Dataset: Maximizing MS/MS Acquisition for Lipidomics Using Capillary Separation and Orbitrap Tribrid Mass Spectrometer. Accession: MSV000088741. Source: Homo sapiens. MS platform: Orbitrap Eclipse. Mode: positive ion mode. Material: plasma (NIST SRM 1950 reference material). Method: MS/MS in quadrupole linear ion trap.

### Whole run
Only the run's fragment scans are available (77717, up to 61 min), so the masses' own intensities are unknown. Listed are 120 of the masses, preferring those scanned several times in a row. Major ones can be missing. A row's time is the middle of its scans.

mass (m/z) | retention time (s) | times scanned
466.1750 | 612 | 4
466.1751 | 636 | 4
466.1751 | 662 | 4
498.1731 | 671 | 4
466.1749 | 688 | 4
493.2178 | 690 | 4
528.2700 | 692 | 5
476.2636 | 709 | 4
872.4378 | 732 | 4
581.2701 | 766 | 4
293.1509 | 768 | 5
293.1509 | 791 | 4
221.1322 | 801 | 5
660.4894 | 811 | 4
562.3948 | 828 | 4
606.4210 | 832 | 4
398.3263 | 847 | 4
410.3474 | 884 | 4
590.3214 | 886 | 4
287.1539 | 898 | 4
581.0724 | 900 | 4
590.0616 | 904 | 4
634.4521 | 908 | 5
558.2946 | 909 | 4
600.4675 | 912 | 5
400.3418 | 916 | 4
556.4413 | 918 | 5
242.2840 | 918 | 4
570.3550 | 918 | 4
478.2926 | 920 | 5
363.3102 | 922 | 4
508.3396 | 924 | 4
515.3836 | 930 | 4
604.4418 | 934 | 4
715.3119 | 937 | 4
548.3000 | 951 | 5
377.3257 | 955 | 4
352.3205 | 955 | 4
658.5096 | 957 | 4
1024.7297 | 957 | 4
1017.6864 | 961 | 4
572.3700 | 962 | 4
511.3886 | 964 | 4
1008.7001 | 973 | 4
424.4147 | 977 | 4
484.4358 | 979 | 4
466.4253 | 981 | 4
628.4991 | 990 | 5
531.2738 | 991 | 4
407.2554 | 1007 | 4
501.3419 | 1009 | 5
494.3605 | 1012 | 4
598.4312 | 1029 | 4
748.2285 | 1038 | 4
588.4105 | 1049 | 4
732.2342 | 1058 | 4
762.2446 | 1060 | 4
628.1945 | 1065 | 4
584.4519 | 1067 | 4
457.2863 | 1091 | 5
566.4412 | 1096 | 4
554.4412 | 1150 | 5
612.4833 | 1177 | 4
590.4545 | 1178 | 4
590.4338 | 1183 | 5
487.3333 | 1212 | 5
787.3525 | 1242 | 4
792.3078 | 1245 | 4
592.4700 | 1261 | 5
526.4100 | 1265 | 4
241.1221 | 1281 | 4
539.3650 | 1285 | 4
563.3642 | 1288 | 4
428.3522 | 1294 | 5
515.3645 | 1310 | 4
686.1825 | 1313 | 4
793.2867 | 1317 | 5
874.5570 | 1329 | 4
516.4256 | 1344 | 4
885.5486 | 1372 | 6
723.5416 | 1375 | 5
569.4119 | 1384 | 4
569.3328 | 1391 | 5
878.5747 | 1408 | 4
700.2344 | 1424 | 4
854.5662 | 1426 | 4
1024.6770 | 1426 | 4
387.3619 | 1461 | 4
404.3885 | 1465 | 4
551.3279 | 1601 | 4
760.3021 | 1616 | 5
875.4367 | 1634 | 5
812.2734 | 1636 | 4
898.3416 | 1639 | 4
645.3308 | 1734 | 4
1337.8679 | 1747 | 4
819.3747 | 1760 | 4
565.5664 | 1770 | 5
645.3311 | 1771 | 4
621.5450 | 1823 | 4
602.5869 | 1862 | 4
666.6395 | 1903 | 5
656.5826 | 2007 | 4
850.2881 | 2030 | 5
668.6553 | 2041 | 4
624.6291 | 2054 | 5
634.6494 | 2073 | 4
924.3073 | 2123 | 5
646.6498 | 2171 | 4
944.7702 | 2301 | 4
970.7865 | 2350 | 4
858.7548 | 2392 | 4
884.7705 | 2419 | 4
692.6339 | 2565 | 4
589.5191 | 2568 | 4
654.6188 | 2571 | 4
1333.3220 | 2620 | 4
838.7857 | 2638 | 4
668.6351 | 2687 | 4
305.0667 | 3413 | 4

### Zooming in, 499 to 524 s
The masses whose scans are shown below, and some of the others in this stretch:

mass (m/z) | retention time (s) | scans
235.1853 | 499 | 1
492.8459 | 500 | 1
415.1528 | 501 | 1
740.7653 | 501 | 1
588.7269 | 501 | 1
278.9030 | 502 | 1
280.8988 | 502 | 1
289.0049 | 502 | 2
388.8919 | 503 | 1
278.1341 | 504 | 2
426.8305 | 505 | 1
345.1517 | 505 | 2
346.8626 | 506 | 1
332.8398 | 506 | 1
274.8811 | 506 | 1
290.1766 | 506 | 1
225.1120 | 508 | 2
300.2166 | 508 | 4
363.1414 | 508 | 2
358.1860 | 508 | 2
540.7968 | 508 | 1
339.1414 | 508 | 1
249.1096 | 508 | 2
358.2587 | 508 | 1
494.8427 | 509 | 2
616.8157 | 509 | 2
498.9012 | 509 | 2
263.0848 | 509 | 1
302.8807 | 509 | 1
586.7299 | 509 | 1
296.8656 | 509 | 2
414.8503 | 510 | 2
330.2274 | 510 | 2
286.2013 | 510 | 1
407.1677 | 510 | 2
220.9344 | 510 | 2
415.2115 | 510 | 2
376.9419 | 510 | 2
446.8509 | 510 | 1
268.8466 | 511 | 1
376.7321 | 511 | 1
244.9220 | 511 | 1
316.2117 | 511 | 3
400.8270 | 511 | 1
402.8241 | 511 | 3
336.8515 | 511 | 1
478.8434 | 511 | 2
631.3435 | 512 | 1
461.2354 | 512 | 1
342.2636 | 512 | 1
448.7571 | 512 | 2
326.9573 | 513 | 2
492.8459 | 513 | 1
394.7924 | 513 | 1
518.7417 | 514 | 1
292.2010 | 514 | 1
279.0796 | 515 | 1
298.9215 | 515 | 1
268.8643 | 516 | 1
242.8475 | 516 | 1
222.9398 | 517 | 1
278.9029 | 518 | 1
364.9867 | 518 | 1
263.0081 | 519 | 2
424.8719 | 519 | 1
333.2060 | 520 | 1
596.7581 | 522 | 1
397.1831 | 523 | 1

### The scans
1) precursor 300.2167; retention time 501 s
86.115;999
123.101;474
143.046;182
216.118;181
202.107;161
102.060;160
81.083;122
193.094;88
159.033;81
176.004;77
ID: Ion formula C16H30NO4+; adduct and structure open. This scan alone may not settle the call. Some main peaks are unassigned, so the spectrum may be mixed.

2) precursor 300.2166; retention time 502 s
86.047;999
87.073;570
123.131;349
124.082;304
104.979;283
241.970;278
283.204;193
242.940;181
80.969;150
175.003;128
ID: Ion formula C16H30NO4+; adduct and structure open. This scan alone may not settle the call. Some main peaks are unassigned, so the spectrum may be mixed.

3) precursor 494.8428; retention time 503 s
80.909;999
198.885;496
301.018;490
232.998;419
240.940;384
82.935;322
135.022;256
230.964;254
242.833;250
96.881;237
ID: Reads as inorganic or metal-containing ion. Confidence 0.65.

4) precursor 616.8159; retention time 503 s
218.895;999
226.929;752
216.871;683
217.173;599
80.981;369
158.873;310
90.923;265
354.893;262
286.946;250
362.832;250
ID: Reads as inorganic or metal-containing ion. Confidence 0.65.

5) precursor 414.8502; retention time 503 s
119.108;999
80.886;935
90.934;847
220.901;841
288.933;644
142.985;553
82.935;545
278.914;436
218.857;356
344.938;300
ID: Reads as inorganic or metal-containing ion. Confidence 0.65.

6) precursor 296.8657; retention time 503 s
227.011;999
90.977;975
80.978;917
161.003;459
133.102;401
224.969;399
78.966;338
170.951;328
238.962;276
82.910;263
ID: Reads as inorganic or metal-containing ion. Confidence 0.65.

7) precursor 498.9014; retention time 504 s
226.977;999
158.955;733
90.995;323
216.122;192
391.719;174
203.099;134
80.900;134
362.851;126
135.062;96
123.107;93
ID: Reads as salt cluster ion. This scan alone may not settle the call. Confidence 0.94.

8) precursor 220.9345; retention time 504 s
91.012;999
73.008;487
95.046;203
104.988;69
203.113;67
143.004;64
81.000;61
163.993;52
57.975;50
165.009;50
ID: Reads as siloxane background ion. This scan alone may not settle the call. Confidence 0.93.

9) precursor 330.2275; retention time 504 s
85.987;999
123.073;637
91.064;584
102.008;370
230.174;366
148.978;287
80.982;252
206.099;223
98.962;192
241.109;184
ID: Ion formula probably C17H32NO5+.

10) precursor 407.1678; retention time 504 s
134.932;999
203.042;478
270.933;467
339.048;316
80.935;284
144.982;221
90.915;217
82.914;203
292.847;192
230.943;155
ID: Ion formula probably C19H28NaO8+. This ion alone may not settle the call. Some main peaks are unassigned, so the spectrum may be mixed.

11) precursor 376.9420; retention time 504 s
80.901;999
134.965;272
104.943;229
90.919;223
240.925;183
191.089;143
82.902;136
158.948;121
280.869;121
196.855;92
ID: Reads as inorganic or metal-containing ion. Confidence 0.65.

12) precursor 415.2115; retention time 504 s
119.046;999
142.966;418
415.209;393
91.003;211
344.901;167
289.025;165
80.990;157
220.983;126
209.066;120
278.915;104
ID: Ion formula probably C24H31O6+. This scan alone may not settle the call. Some main peaks are unassigned, so the spectrum may be mixed.

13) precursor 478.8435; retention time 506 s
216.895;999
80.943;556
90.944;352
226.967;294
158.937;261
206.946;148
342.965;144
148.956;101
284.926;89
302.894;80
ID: Reads as inorganic or metal-containing ion. Confidence 0.65.

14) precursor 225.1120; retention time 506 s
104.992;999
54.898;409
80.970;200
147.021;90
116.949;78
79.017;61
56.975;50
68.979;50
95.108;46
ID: Ion formula C12H17O4+; adduct and structure open. This scan alone may not settle the call. Some main peaks are unassigned, so the spectrum may be mixed.

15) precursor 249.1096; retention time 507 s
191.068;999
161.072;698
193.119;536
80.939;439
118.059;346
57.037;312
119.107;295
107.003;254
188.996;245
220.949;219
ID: Ion formula probably C12H18NaO4+.

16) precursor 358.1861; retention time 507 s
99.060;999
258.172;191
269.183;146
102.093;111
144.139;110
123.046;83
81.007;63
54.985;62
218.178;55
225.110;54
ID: Ion formula C17H28NO7+; adduct and structure open. This scan alone may not settle the call. Some main peaks are unassigned, so the spectrum may be mixed.

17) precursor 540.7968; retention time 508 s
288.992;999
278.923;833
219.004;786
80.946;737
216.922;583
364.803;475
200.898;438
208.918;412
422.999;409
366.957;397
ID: Reads as inorganic or metal-containing ion. Confidence 0.65.

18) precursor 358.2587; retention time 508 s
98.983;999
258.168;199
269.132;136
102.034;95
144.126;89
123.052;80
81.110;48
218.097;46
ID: Ion formula probably C19H36NO5+. This scan alone may not settle the call. Some main peaks are unassigned, so the spectrum may be mixed.

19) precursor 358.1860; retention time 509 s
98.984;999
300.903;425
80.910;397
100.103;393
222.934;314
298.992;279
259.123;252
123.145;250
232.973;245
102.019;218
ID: Ion formula C17H28NO7+; adduct and structure open. This scan alone may not settle the call. Some main peaks are unassigned, so the spectrum may be mixed.

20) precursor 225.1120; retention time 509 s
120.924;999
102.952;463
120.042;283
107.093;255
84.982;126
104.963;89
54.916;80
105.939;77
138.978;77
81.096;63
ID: Ion formula C12H17O4+; adduct and structure open. This scan alone may not settle the call. Some main peaks are unassigned, so the spectrum may be mixed.

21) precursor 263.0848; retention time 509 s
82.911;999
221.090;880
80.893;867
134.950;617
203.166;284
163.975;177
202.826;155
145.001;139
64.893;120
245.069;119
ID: No confident formula. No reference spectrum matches.

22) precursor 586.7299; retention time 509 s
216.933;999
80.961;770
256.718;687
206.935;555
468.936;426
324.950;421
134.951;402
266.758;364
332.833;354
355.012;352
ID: Reads as inorganic or metal-containing ion. Confidence 0.65.

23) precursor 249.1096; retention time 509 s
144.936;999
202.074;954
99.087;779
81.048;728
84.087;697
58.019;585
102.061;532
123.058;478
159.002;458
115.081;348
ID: Ion formula probably C12H18NaO4+. This scan alone may not settle the call. Some main peaks are unassigned, so the spectrum may be mixed.

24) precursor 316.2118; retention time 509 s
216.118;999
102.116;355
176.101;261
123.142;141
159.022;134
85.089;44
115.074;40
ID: Ion formula C16H30NO5+; adduct and structure open. This scan alone may not settle the call. Some main peaks are unassigned, so the spectrum may be mixed.

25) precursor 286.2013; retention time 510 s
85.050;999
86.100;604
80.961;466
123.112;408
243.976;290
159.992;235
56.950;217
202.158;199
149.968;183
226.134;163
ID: Ion formula probably C15H28NO4+. Some main peaks are unassigned, so the spectrum may be mixed.

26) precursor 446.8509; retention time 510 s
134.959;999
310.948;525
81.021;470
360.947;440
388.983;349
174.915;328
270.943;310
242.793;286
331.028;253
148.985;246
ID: Reads as inorganic or metal-containing ion. Confidence 0.65.

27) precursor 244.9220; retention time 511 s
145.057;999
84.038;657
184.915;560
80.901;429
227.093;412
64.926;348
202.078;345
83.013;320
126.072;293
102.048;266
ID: No confident formula. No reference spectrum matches.

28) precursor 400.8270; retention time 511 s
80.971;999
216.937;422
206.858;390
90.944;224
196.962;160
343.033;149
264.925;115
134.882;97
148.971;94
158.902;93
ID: Reads as inorganic or metal-containing ion. Confidence 0.65.

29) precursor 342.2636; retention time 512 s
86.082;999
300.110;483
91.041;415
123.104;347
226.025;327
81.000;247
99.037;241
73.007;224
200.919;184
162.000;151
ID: No confident formula. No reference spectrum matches.

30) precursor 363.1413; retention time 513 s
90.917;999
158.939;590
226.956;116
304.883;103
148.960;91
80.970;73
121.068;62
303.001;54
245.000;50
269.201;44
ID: Ion formula probably C17H24NaO7+. This ion alone may not settle the call. Some main peaks are unassigned, so the spectrum may be mixed.

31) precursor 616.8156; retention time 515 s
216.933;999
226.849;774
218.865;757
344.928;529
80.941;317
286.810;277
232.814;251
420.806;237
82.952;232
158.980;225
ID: Reads as inorganic or metal-containing ion. Confidence 0.65.

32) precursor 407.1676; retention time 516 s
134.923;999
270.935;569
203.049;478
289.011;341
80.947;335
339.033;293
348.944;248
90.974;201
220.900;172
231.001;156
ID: Ion formula probably C19H28NaO8+. Some main peaks are unassigned, so the spectrum may be mixed.

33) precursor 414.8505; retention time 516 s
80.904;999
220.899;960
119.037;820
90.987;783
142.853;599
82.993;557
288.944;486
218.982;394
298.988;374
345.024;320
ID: Reads as inorganic or metal-containing ion. Confidence 0.65.

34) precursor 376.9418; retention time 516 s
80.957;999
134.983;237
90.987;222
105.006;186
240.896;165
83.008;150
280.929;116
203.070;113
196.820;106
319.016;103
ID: Reads as inorganic or metal-containing ion. Confidence 0.65.

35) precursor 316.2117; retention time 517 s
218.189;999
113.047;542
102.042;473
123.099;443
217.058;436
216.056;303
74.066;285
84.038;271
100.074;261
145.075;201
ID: Ion formula probably C16H30NO5+. Some main peaks are unassigned, so the spectrum may be mixed.

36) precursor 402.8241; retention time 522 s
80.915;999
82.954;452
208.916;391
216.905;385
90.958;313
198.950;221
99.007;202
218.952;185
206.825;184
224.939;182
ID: Reads as inorganic or metal-containing ion. Confidence 0.65.

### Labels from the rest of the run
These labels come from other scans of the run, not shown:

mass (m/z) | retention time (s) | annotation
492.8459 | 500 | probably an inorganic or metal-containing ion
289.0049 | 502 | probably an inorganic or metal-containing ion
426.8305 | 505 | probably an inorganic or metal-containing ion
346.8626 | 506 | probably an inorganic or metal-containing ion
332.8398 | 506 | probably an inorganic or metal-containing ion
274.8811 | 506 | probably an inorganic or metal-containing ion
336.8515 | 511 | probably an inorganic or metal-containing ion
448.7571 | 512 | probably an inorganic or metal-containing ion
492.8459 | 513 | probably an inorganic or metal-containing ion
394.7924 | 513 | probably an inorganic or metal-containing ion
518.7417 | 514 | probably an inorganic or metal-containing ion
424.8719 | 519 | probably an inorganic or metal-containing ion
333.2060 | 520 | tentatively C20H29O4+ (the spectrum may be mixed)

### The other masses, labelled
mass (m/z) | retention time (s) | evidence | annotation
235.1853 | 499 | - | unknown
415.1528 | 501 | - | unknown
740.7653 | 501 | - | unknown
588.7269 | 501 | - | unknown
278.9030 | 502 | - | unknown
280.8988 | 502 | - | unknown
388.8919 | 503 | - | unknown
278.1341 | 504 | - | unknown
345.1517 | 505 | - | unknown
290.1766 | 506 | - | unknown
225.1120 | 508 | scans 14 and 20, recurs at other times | probably C12H17O4+ (the spectrum may be mixed) (perhaps background, or a peak's tail)
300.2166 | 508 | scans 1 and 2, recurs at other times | probably C16H30NO4+ (the spectrum may be mixed) (perhaps background, or a peak's tail)
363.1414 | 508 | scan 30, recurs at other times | tentatively C17H24NaO7+ (the spectrum may be mixed) (perhaps background, or a peak's tail)
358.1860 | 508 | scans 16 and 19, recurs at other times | probably C17H28NO7+ (the spectrum may be mixed) (perhaps background, or a peak's tail)
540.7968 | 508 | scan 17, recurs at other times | probably an inorganic or metal-containing ion (perhaps background, or a peak's tail)
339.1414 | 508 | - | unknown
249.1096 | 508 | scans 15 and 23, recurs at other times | tentatively C12H18NaO4+ (perhaps background, or a peak's tail)
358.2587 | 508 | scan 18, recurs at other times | tentatively C19H36NO5+ (the spectrum may be mixed) (perhaps background, or a peak's tail)
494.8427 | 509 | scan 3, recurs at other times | probably an inorganic or metal-containing ion (perhaps background, or a peak's tail)
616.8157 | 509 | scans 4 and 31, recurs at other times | probably an inorganic or metal-containing ion (perhaps background, or a peak's tail)
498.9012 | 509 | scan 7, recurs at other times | probably a salt cluster ion (perhaps background, or a peak's tail)
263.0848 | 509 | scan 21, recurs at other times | unknown (perhaps background, or a peak's tail)
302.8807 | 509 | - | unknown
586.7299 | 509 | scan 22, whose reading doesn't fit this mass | unknown
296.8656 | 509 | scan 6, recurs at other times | probably an inorganic or metal-containing ion (perhaps background, or a peak's tail)
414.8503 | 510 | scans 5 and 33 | probably an inorganic or metal-containing ion
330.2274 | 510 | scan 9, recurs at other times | tentatively C17H32NO5+ (perhaps background, or a peak's tail)
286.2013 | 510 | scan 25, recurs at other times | tentatively C15H28NO4+ (the spectrum may be mixed) (perhaps background, or a peak's tail)
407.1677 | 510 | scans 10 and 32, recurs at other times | tentatively C19H28NaO8+ (the spectrum may be mixed) (perhaps background, or a peak's tail)
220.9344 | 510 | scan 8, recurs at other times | probably a siloxane background ion (perhaps background, or a peak's tail)
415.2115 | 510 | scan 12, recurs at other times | tentatively C24H31O6+ (the spectrum may be mixed) (perhaps background, or a peak's tail)
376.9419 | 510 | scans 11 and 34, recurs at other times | probably an inorganic or metal-containing ion (perhaps background, or a peak's tail)
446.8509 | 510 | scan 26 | probably an inorganic or metal-containing ion
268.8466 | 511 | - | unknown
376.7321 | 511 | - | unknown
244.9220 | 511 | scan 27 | unknown
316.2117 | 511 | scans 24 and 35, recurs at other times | probably C16H30NO5+ (the spectrum may be mixed) (perhaps background, or a peak's tail)
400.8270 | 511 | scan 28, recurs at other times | probably an inorganic or metal-containing ion (perhaps background, or a peak's tail)
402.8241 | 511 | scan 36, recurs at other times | probably an inorganic or metal-containing ion (perhaps background, or a peak's tail)
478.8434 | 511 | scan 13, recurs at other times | probably an inorganic or metal-containing ion (perhaps background, or a peak's tail)
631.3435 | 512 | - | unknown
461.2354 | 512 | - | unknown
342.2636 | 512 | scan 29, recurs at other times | unknown (perhaps background, or a peak's tail)
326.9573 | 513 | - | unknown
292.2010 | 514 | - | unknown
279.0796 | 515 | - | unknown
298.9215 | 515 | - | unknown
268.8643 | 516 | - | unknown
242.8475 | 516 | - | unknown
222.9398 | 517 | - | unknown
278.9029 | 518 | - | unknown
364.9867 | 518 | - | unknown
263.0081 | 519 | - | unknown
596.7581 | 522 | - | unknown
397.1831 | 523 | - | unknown